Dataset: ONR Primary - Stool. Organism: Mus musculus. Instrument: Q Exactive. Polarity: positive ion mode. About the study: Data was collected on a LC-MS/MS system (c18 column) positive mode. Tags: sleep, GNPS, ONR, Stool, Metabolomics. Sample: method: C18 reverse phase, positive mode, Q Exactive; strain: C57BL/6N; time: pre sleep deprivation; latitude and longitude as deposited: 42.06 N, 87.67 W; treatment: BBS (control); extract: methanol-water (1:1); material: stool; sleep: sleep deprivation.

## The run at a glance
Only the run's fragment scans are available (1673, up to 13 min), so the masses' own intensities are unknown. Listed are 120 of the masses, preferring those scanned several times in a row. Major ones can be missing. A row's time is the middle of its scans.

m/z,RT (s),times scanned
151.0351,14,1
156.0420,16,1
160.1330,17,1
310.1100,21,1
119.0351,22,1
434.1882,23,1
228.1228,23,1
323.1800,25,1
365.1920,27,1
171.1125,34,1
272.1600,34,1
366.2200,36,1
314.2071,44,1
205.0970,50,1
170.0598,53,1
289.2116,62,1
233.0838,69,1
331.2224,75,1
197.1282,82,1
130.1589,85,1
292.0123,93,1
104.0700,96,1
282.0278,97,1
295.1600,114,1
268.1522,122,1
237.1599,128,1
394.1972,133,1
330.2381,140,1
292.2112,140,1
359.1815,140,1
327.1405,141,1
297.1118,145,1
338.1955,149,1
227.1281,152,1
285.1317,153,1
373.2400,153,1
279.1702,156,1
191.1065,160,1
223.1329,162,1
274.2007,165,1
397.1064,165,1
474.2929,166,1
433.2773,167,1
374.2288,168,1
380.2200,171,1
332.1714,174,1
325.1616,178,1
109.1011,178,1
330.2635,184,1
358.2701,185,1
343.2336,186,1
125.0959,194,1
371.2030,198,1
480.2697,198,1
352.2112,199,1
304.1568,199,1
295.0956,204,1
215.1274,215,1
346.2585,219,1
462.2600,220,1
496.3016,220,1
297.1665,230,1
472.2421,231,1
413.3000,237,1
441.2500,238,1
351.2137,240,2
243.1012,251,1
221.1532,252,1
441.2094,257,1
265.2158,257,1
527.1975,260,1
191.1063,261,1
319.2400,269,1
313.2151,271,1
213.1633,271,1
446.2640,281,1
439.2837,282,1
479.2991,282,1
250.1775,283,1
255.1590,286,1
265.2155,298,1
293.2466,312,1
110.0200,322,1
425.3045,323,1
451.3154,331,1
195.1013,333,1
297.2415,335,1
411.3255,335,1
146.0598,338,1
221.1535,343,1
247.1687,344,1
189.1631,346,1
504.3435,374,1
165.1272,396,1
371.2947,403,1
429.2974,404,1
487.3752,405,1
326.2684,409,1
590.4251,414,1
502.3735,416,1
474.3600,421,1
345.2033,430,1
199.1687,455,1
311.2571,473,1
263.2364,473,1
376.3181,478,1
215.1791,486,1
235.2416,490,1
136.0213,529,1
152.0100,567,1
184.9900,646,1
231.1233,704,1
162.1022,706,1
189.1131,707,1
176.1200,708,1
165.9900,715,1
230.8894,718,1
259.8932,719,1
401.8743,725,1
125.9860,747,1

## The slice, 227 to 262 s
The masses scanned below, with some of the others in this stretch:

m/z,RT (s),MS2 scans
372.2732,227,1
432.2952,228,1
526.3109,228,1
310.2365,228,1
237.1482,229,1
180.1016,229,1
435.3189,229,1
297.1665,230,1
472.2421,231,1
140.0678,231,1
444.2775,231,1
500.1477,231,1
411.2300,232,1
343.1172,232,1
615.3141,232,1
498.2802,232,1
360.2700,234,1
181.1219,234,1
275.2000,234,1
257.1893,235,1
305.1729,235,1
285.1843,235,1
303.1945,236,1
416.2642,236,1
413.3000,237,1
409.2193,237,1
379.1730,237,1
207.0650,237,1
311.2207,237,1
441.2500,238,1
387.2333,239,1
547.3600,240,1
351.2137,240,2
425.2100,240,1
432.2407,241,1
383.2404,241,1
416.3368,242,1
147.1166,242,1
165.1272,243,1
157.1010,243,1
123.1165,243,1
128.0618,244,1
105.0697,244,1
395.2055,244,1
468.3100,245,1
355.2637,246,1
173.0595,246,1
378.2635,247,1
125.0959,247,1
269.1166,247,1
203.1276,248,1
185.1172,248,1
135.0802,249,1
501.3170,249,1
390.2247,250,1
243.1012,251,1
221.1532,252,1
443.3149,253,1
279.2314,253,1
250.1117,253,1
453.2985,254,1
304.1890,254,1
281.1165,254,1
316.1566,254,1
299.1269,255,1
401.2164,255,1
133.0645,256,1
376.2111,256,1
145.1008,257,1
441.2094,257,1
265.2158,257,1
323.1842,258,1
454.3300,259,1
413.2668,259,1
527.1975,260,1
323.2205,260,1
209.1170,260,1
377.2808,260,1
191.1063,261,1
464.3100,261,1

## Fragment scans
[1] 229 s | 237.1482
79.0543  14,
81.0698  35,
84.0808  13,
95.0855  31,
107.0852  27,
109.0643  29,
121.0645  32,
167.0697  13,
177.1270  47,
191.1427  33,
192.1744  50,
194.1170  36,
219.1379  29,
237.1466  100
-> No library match. Formula: undetermined. Losses from the precursor: H2O to 219.1379, CH2O2 to 191.1427, C2H4O2 to 177.1270. By mass alone: 121.0645 C8H9O+, 107.0852 C8H11+, 95.0855 C7H11+, 84.0808 C5H10N+, 81.0698 C6H9+, 79.0543 C6H7+.

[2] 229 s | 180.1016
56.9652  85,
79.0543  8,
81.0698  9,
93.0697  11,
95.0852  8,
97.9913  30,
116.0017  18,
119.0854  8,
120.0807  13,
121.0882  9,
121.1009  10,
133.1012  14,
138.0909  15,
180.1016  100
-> Ion formula C10H14NO2+; adduct and structure open.

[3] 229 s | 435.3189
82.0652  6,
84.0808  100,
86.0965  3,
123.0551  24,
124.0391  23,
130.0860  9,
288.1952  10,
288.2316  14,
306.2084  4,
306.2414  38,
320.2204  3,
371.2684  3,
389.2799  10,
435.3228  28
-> Best ion formula, uncertain: C25H43N2O4+. Estimated probability 0.70.
Assigned peaks:
435.3228 precursor
389.2799 C23H37N2O3+ loss of C2H6O
306.2414 C19H32NO2+
288.2316 C19H30NO+
288.1952 C18H26NO2+
130.0860 C6H12NO2+
124.0391 C6H6NO2+
123.0551 C6H7N2O+
84.0808 C5H10N+
82.0652 C5H8N+

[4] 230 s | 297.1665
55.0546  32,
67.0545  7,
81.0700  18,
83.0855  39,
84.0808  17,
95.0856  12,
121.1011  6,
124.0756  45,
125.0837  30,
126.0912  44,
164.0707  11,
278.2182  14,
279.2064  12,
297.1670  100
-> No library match. Formula: undetermined. By mass alone: 126.0912 C7H12NO+, 124.0756 C7H10NO+, 121.1011 C9H13+, 95.0856 C7H11+, 84.0808 C5H10N+, 83.0855 C6H11+, 81.0700 C6H9+, 67.0545 C5H7+, 55.0546 C4H7+.

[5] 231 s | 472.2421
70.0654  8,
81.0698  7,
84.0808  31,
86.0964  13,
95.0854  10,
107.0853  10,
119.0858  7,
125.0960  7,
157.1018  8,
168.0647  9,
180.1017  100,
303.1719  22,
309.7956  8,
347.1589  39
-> Best ion formula, uncertain: C25H34N3O6+. Another ion of the same compound would help confirm this. Estimated probability 0.56.
Assigned peaks:
347.1589 C18H23N2O5+
303.1719 C20H21N3+•
180.1017 C10H14NO2+
168.0647 C8H10NO3+
157.1018 C12H13+
125.0960 C8H13O+
119.0858 C9H11+
107.0853 C8H11+
95.0854 C7H11+
86.0964 C5H12N+
84.0808 C5H10N+
81.0698 C6H9+
70.0654 C4H8N+

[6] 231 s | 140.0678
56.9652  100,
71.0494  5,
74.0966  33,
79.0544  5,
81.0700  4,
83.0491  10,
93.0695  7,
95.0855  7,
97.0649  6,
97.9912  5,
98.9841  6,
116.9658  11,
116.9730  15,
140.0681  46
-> Best ion formula, uncertain: C5H11NNaO2+. This spectrum alone may not be enough to confirm it. Some main peaks are unassigned, so the spectrum may be mixed.

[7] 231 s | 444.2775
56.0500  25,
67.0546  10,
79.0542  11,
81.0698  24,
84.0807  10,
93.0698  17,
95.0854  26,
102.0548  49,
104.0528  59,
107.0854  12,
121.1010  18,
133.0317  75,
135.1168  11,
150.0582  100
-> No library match. Formula candidates: C23H42NO5S+, score 0.86. If right, neutral C23H41NO5S, [M+H]+. Assuming C23H42NO5S+: peaks explained: 150.0582 C5H12NO2S+, 135.1168 C10H15+, 133.0317 C5H9O2S+, 121.1010 C9H13+, 107.0854 C8H11+, 104.0528 C4H10NS+, 102.0548 C4H8NO2+, 95.0854 C7H11+, 93.0698 C7H9+, 84.0807 C5H10N+, 81.0698 C6H9+, 79.0542 C6H7+, 67.0546 C5H7+, 56.0500 C3H6N+.

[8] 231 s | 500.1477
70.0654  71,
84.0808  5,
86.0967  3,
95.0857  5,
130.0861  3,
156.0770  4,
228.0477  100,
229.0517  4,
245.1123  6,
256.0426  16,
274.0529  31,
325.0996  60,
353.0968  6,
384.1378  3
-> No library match. Formula candidates: C24H26N3O7S+, score 0.46. By mass alone: 84.0808 C5H10N+, 70.0654 C4H8N+.

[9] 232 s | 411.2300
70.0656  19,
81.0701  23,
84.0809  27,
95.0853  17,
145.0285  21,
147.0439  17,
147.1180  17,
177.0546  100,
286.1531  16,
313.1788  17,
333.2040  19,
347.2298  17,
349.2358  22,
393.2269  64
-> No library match. Formula: undetermined. By mass alone: 95.0853 C7H11+, 84.0809 C5H10N+, 81.0701 C6H9+, 70.0656 C4H8N+.

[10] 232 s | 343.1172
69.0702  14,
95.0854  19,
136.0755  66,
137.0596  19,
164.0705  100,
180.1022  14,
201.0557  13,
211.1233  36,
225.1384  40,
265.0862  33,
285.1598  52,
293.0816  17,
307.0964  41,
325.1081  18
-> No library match. Formula: undetermined. Losses from the precursor: H2O to 325.1081, 2 H2O to 307.0964. By mass alone: 136.0755 C8H10NO+, 95.0854 C7H11+, 69.0702 C5H9+.

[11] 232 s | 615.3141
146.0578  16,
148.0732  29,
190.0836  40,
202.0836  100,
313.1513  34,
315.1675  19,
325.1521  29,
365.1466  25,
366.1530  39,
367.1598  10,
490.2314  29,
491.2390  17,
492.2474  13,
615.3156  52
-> Tentatively Urobilinogen, CCC1=C(C)C(Cc2[nH]c(Cc3[nH]c(CC4NC(=O)C(C)=C4CC)c(C)c3CCC(=O)O)c(CCC(=O)O)c2C)NC1=O (C33H44N4O6, [M+Na]+). Estimated probability 0.64. Class: Tetrapyrroles and derivatives.
Assigned peaks:
615.3156 precursor
491.2390 C28H36NaO6+
366.1530 C16H22N4O6+•
325.1521 C17H22N2NaO3+
315.1675 C16H24N2NaO3+
202.0836 C10H13NNaO2+
190.0836 C9H13NNaO2+
148.0732 C7H11NNaO+
146.0578 C7H9NNaO+
Ranked candidates for C33H44N4O6 [M+Na]+:
Urobilinogen, CCC1=C(C)C(Cc2[nH]c(Cc3[nH]c(CC4NC(=O)C(C)=C4CC)c(C)c3CCC(=O)O)c(CCC(=O)O)c2C)NC1=O 64%
CCC1=C(C)C(Cc2[nH]c(Cc3[nH]c(CC4NC(=O)C(CC)=C4C)c(C)c3CCC(=O)O)c(CCC(=O)O)c2C)NC1=O 4%
something else 32%

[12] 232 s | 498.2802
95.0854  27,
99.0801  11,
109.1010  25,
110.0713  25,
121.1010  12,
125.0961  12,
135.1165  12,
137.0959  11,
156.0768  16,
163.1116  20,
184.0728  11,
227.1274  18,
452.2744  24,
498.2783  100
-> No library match. Formula candidates: C24H40N3O8+, score 0.75. If right, neutral C24H39N3O8, [M+H]+. Assuming C24H40N3O8+: fragment formulas: 452.2744 C23H38N3O6+, 227.1274 C12H19O4+, 163.1116 C11H15O+, 156.0768 C6H10N3O2+, 137.0959 C9H13O+, 135.1165 C10H15+, 125.0961 C8H13O+, 121.1010 C9H13+, 110.0713 C5H8N3+, 109.1010 C8H13+, 99.0801 C6H11O+, 95.0854 C7H11+. Losses from the precursor: CH2O2 to 452.2744.

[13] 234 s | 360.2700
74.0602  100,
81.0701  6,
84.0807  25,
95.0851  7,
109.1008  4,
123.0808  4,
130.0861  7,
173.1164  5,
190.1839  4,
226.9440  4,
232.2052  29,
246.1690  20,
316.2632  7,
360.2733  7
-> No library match. Formula: undetermined. By mass alone: 130.0861 C6H12NO2+, 95.0851 C7H11+, 84.0807 C5H10N+, 81.0701 C6H9+, 74.0602 C3H8NO+.

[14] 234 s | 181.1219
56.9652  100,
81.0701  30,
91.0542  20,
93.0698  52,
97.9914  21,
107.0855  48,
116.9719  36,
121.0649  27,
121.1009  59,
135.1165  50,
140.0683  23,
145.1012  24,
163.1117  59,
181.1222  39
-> Ion formula C11H17O2+; adduct and structure open. A better scan would help confirm this. Estimated probability 0.98.
Assigned peaks:
181.1222 precursor
163.1117 C11H15O+ loss of H2O
145.1012 C11H13+ loss of 2 H2O
135.1165 C10H15+ loss of CH2O2
121.1009 C9H13+ loss of C2H4O2
121.0649 C8H9O+ loss of C3H8O
107.0855 C8H11+ loss of C3H6O2
93.0698 C7H9+ loss of C4H8O2
91.0542 C7H7+ loss of C4H10O2
81.0701 C6H9+

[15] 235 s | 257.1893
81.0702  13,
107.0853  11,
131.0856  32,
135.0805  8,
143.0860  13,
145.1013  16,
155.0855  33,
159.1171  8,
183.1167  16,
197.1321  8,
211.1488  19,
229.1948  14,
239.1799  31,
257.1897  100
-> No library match. Formula: undetermined. Losses from the precursor: H2O to 239.1799, CO to 229.1948, C2H6O to 211.1488. By mass alone: 159.1171 C12H15+, 155.0855 C12H11+, 145.1013 C11H13+, 135.0805 C9H11O+, 131.0856 C10H11+, 107.0853 C8H11+, 81.0702 C6H9+.

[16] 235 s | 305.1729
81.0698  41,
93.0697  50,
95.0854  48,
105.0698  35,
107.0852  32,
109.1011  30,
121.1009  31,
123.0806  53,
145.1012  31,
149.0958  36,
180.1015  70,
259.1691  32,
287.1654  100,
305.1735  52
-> Best ion formula, uncertain: C18H25O4+. Estimated probability 0.80.
Assigned peaks:
305.1735 precursor
259.1691 C17H23O2+ loss of CH2O2
149.0958 C10H13O+
145.1012 C11H13+
123.0806 C8H11O+
121.1009 C9H13+
109.1011 C8H13+
107.0852 C8H11+
105.0698 C8H9+
95.0854 C7H11+
93.0697 C7H9+
81.0698 C6H9+

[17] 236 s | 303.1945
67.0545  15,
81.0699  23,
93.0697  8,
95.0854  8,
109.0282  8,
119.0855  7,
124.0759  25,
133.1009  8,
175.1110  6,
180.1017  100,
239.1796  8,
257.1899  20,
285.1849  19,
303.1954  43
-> Best ion formula, uncertain: C19H27O3+. A better scan would help confirm this.

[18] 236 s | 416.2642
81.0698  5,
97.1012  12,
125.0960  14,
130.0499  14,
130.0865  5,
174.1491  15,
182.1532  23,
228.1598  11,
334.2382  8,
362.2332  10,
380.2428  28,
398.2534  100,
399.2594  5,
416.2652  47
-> Best ion formula, uncertain: C21H38NO7+. Estimated probability 0.50.
Assigned peaks:
416.2652 precursor
398.2534 C21H36NO6+ loss of H2O
380.2428 C21H34NO5+ loss of 2 H2O
362.2332 C21H32NO4+ loss of 3 H2O
334.2382 C20H32NO3+
228.1598 C12H22NO3+
182.1532 C11H20NO+
174.1491 C9H20NO2+
130.0865 C6H12NO2+
130.0499 C5H8NO3+
125.0960 C8H13O+
97.1012 C7H13+
81.0698 C6H9+

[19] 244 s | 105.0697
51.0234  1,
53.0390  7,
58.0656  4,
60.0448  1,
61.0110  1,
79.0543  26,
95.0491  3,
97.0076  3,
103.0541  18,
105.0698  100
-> Ion formula C8H9+; adduct and structure open. Estimated probability 1.00.
Assigned peaks:
105.0698 precursor
79.0543 C6H7+ loss of C2H2
53.0390 C4H5+ loss of C4H4

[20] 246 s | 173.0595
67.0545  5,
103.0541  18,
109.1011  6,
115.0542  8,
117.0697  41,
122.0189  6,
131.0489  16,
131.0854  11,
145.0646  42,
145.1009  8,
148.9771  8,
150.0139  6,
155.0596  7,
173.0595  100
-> Ion formula C11H9O2+; adduct and structure open. Estimated probability 1.00.
Assigned peaks:
173.0595 precursor
145.0646 C10H9O+ loss of CO
131.0489 C9H7O+ loss of C2H2O
117.0697 C9H9+ loss of C2O2
115.0542 C9H7+ loss of C2H2O2
103.0541 C8H7+ loss of C3H2O2

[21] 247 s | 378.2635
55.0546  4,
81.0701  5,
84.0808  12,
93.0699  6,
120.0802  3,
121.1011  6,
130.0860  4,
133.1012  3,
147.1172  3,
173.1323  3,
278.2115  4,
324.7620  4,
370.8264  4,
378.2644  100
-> Ion formula C22H36NO4+; adduct and structure open. Estimated probability 0.90.
Assigned peaks:
378.2644 precursor
278.2115 C17H28NO2+
173.1323 C13H17+
147.1172 C11H15+
133.1012 C10H13+
130.0860 C6H12NO2+
121.1011 C9H13+
120.0802 C8H10N+
93.0699 C7H9+
84.0808 C5H10N+
81.0701 C6H9+
55.0546 C4H7+

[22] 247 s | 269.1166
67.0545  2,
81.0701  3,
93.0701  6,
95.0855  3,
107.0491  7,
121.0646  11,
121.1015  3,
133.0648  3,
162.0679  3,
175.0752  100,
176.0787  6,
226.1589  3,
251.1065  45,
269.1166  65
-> Ion formula C17H17O3+; adduct and structure open. Estimated probability 1.00.
Assigned peaks:
269.1166 precursor
251.1065 C17H15O2+ loss of H2O
175.0752 C11H11O2+ loss of C6H6O
121.0646 C8H9O+
107.0491 C7H7O+
93.0701 C7H9+

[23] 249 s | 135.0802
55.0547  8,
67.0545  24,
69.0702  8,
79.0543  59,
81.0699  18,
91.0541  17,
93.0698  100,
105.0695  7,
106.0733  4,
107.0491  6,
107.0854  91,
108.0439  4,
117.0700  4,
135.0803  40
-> Ion formula C9H11O+; adduct and structure open. Estimated probability 1.00.
Assigned peaks:
135.0803 precursor
117.0700 C9H9+ loss of H2O
107.0854 C8H11+ loss of CO
107.0491 C7H7O+ loss of C2H4
105.0695 C8H9+ loss of CH2O
93.0698 C7H9+ loss of C2H2O
91.0541 C7H7+ loss of C2H4O
81.0699 C6H9+ loss of C3H2O
79.0543 C6H7+ loss of C3H4O
69.0702 C5H9+ loss of C4H2O
67.0545 C5H7+ loss of C4H4O
55.0547 C4H7+ loss of C5H4O

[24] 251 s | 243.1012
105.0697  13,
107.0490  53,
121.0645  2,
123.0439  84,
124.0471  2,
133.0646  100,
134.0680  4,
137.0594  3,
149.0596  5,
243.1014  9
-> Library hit: Equol; C15H14O3; [M+H]+; c1(C2COc3cc(O)ccc3C2)ccc(O)cc1. Isomers are not excluded. Class: Isoflavonoids.
Assigned peaks:
243.1014 precursor
149.0596 C9H9O2+ loss of C6H6O
137.0594 C8H9O2+
133.0646 C9H9O+
123.0439 C7H7O2+
121.0645 C8H9O+
107.0490 C7H7O+ hydroxybenzyl
105.0697 C8H9+

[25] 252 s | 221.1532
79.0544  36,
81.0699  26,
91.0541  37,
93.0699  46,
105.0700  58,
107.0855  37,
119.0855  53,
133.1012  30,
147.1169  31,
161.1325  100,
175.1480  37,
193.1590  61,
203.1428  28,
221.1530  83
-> Ion formula C14H21O2+; adduct and structure open. Estimated probability 1.00.
Assigned peaks:
221.1530 precursor
203.1428 C14H19O+ loss of H2O
193.1590 C13H21O+ loss of CO
175.1480 C13H19+ loss of CH2O2
161.1325 C12H17+ loss of C2H4O2
147.1169 C11H15+ loss of C3H6O2
133.1012 C10H13+ loss of C4H8O2
119.0855 C9H11+
107.0855 C8H11+
105.0700 C8H9+
93.0699 C7H9+
91.0541 C7H7+
81.0699 C6H9+
79.0544 C6H7+

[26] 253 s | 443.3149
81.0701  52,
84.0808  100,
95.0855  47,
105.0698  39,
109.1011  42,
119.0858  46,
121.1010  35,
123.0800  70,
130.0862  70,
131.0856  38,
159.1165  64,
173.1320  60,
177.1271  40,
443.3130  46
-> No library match. Formula: undetermined. By mass alone: 173.1320 C13H17+, 159.1165 C12H15+, 131.0856 C10H11+, 130.0862 C6H12NO2+, 123.0800 C8H11O+, 121.1010 C9H13+, 119.0858 C9H11+, 109.1011 C8H13+, 105.0698 C8H9+, 95.0855 C7H11+, 84.0808 C5H10N+, 81.0701 C6H9+.

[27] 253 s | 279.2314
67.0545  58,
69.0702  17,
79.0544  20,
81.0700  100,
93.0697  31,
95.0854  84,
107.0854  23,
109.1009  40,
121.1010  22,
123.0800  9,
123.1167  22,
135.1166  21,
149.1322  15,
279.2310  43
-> Ion formula C18H31O2+; adduct and structure open. Estimated probability 1.00. Class: Fatty Acyls.
Assigned peaks:
279.2310 precursor
149.1322 C11H17+
135.1166 C10H15+
123.1167 C9H15+
123.0800 C8H11O+
121.1010 C9H13+
109.1009 C8H13+
107.0854 C8H11+
95.0854 C7H11+
93.0697 C7H9+
81.0700 C6H9+
79.0544 C6H7+
69.0702 C5H9+
67.0545 C5H7+

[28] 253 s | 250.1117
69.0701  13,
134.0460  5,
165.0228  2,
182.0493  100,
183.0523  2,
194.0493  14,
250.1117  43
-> Tentatively N-(3-methylbut-2-enyl)-2-methylsulfanyl-7H-purin-6-amine, CSc1nc(NCC=C(C)C)c2[nH]cnc2n1 (C11H15N5S, [M+H]+). Estimated probability 0.62.
Assigned peaks:
250.1117 precursor
194.0493 C7H8N5S+ loss of C4H8
182.0493 C6H8N5S+ loss of C5H8
134.0460 C5H4N5+
69.0701 C5H9+
Ranked candidates for C11H15N5S [M+H]+:
N-(3-methylbut-2-enyl)-2-methylsulfanyl-7H-purin-6-amine, CSc1nc(NCC=C(C)C)c2[nH]cnc2n1 62%
something else 38%

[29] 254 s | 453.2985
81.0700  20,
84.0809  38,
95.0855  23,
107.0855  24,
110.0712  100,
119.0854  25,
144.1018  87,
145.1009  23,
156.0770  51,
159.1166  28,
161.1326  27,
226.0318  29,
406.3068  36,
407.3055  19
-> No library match. Formula candidates: C23H42N4O3P+, score 0.28. By mass alone: 161.1326 C12H17+, 159.1166 C12H15+, 156.0770 C6H10N3O2+, 145.1009 C11H13+, 144.1018 C7H14NO2+, 119.0854 C9H11+, 110.0712 C5H8N3+, 107.0855 C8H11+, 95.0855 C7H11+, 84.0809 C5H10N+, 81.0700 C6H9+.

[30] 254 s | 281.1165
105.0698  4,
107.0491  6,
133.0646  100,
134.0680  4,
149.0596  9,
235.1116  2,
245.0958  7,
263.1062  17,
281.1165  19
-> Ion formula C18H17O3+; adduct and structure open. Estimated probability 0.98. Class: Furanoid lignans.
Assigned peaks:
281.1165 precursor
263.1062 C18H15O2+ loss of H2O
245.0958 C18H13O+ loss of 2 H2O
149.0596 C9H9O2+
133.0646 C9H9O+
107.0491 C7H7O+

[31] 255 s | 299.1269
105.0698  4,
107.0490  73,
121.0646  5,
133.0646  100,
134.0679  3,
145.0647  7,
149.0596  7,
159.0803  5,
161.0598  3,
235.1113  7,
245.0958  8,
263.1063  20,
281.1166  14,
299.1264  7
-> C18H18O4, seen as [M+H]+. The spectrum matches Enterolactone, O=C1OCC(Cc2cccc(O)c2)C1Cc1cccc(O)c1 (MSI level 2). Class: Lignans, neolignans and related compounds > Furanoid lignans.
Assigned peaks:
299.1264 precursor
281.1166 C18H17O3+ loss of H2O
263.1063 C18H15O2+ loss of 2 H2O
245.0958 C18H13O+ loss of 3 H2O
235.1113 C17H15O+ loss of CH2O2 + H2O
161.0598 C10H9O2+
159.0803 C11H11O+
149.0596 C9H9O2+
145.0647 C10H9O+
133.0646 C9H9O+
121.0646 C8H9O+
107.0490 C7H7O+
105.0698 C8H9+

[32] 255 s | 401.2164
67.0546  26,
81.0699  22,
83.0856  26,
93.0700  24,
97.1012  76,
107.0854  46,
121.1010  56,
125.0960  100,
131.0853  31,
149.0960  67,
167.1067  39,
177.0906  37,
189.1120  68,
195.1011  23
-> Likely formula C20H32O8 ([M+H]+, ion C20H33O8+). Estimated probability 0.92.
Assigned peaks:
195.1011 C11H15O3+
189.1120 C9H17O4+
177.0906 C11H13O2+
167.1067 C10H15O2+
149.0960 C10H13O+
131.0853 C10H11+
125.0960 C8H13O+
121.1010 C9H13+
107.0854 C8H11+
97.1012 C7H13+
93.0700 C7H9+
83.0856 C6H11+
81.0699 C6H9+
67.0546 C5H7+

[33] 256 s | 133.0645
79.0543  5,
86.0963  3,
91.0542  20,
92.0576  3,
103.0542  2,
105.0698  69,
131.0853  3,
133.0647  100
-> Ion formula C9H9O+; adduct and structure open. Estimated probability 1.00.
Assigned peaks:
133.0647 precursor
105.0698 C8H9+ loss of CO
91.0542 C7H7+ loss of C2H2O
79.0543 C6H7+ loss of C3H2O

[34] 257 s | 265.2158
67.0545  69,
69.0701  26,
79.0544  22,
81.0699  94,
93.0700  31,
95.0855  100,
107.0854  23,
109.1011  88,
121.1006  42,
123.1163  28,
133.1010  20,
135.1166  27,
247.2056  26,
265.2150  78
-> Ion formula C17H29O2+; adduct and structure open. Estimated probability 1.00. Class: Fatty Acyls.
Assigned peaks:
265.2150 precursor
247.2056 C17H27O+ loss of H2O
135.1166 C10H15+
133.1010 C10H13+
123.1163 C9H15+
121.1006 C9H13+
109.1011 C8H13+
107.0854 C8H11+
95.0855 C7H11+
93.0700 C7H9+
81.0699 C6H9+
79.0544 C6H7+
69.0701 C5H9+
67.0545 C5H7+

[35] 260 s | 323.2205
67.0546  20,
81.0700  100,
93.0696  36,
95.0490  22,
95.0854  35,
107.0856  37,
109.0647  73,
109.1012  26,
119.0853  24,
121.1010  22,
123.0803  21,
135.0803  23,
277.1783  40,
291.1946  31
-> Ion formula C19H31O4+; adduct and structure open. Estimated probability 1.00.
Assigned peaks:
291.1946 C18H27O3+ loss of CH4O
135.0803 C9H11O+
123.0803 C8H11O+
121.1010 C9H13+
119.0853 C9H11+
109.1012 C8H13+
109.0647 C7H9O+
107.0856 C8H11+
95.0854 C7H11+
95.0490 C6H7O+
93.0696 C7H9+
81.0700 C6H9+
67.0546 C5H7+

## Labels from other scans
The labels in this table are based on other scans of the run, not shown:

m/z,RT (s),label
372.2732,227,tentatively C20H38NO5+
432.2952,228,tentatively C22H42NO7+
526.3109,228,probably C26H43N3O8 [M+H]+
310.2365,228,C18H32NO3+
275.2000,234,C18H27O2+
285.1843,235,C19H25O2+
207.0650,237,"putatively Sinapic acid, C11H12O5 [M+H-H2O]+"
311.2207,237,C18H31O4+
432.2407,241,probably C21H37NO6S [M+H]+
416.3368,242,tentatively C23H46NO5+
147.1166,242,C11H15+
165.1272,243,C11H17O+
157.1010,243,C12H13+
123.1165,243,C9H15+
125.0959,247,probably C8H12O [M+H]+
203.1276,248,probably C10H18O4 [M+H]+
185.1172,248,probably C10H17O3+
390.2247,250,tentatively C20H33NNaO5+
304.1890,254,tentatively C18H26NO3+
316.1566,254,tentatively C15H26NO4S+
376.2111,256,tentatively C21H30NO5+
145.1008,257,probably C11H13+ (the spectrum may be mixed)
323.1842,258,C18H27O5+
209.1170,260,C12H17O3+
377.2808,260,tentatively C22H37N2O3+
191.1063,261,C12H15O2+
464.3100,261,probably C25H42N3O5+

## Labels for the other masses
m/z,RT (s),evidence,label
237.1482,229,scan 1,unknown
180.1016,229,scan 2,probably C10H14NO2+
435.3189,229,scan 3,tentatively C25H43N2O4+
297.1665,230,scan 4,unknown
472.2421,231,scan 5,tentatively C25H34N3O6+
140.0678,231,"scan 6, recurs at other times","tentatively C5H11NNaO2+ (the spectrum may be mixed) (perhaps background, or a peak's tail)"
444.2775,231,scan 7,unknown
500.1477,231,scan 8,unknown
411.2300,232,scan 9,unknown
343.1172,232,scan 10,unknown
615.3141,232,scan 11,"tentatively Urobilinogen, C33H44N4O6 [M+Na]+"
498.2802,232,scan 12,unknown
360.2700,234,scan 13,unknown
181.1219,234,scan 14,probably C11H17O2+
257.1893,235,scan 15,unknown
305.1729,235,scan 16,tentatively C18H25O4+
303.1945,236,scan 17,tentatively C19H27O3+
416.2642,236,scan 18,tentatively C21H38NO7+
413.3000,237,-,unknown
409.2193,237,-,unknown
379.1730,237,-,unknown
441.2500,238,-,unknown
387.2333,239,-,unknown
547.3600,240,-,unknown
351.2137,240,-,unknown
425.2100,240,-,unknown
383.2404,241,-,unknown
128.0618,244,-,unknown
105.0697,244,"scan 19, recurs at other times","C8H9+ (perhaps background, or a peak's tail)"
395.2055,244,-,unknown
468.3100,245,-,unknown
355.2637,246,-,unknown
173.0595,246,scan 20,C11H9O2+
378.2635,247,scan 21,C22H36NO4+
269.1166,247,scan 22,C17H17O3+
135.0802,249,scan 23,C9H11O+
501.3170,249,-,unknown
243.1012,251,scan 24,"putatively Equol, C15H14O3 [M+H]+"
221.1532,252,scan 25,C14H21O2+
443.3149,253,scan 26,unknown
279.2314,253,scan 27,C18H31O2+
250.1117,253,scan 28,"tentatively N-(3-methylbut-2-enyl)-2-methylsulfanyl-7H-purin-6-amine, C11H15N5S [M+H]+"
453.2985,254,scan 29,unknown
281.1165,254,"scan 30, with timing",probably [M+H-H2O]+ of the molecule that gives 299.1269 (putatively Enterolactone)
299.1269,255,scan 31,"putatively Enterolactone, C18H18O4 [M+H]+"
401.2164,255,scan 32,probably C20H32O8 [M+H]+
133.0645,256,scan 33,C9H9O+
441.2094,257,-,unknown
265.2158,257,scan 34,C17H29O2+
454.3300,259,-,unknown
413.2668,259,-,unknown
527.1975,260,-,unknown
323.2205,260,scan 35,C19H31O4+

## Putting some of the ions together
- At 255 s, 2 masses probably come from one molecule, putatively Enterolactone (C18H18O4): 299.1269 [M+H]+ and 281.1165 [M+H-H2O]+.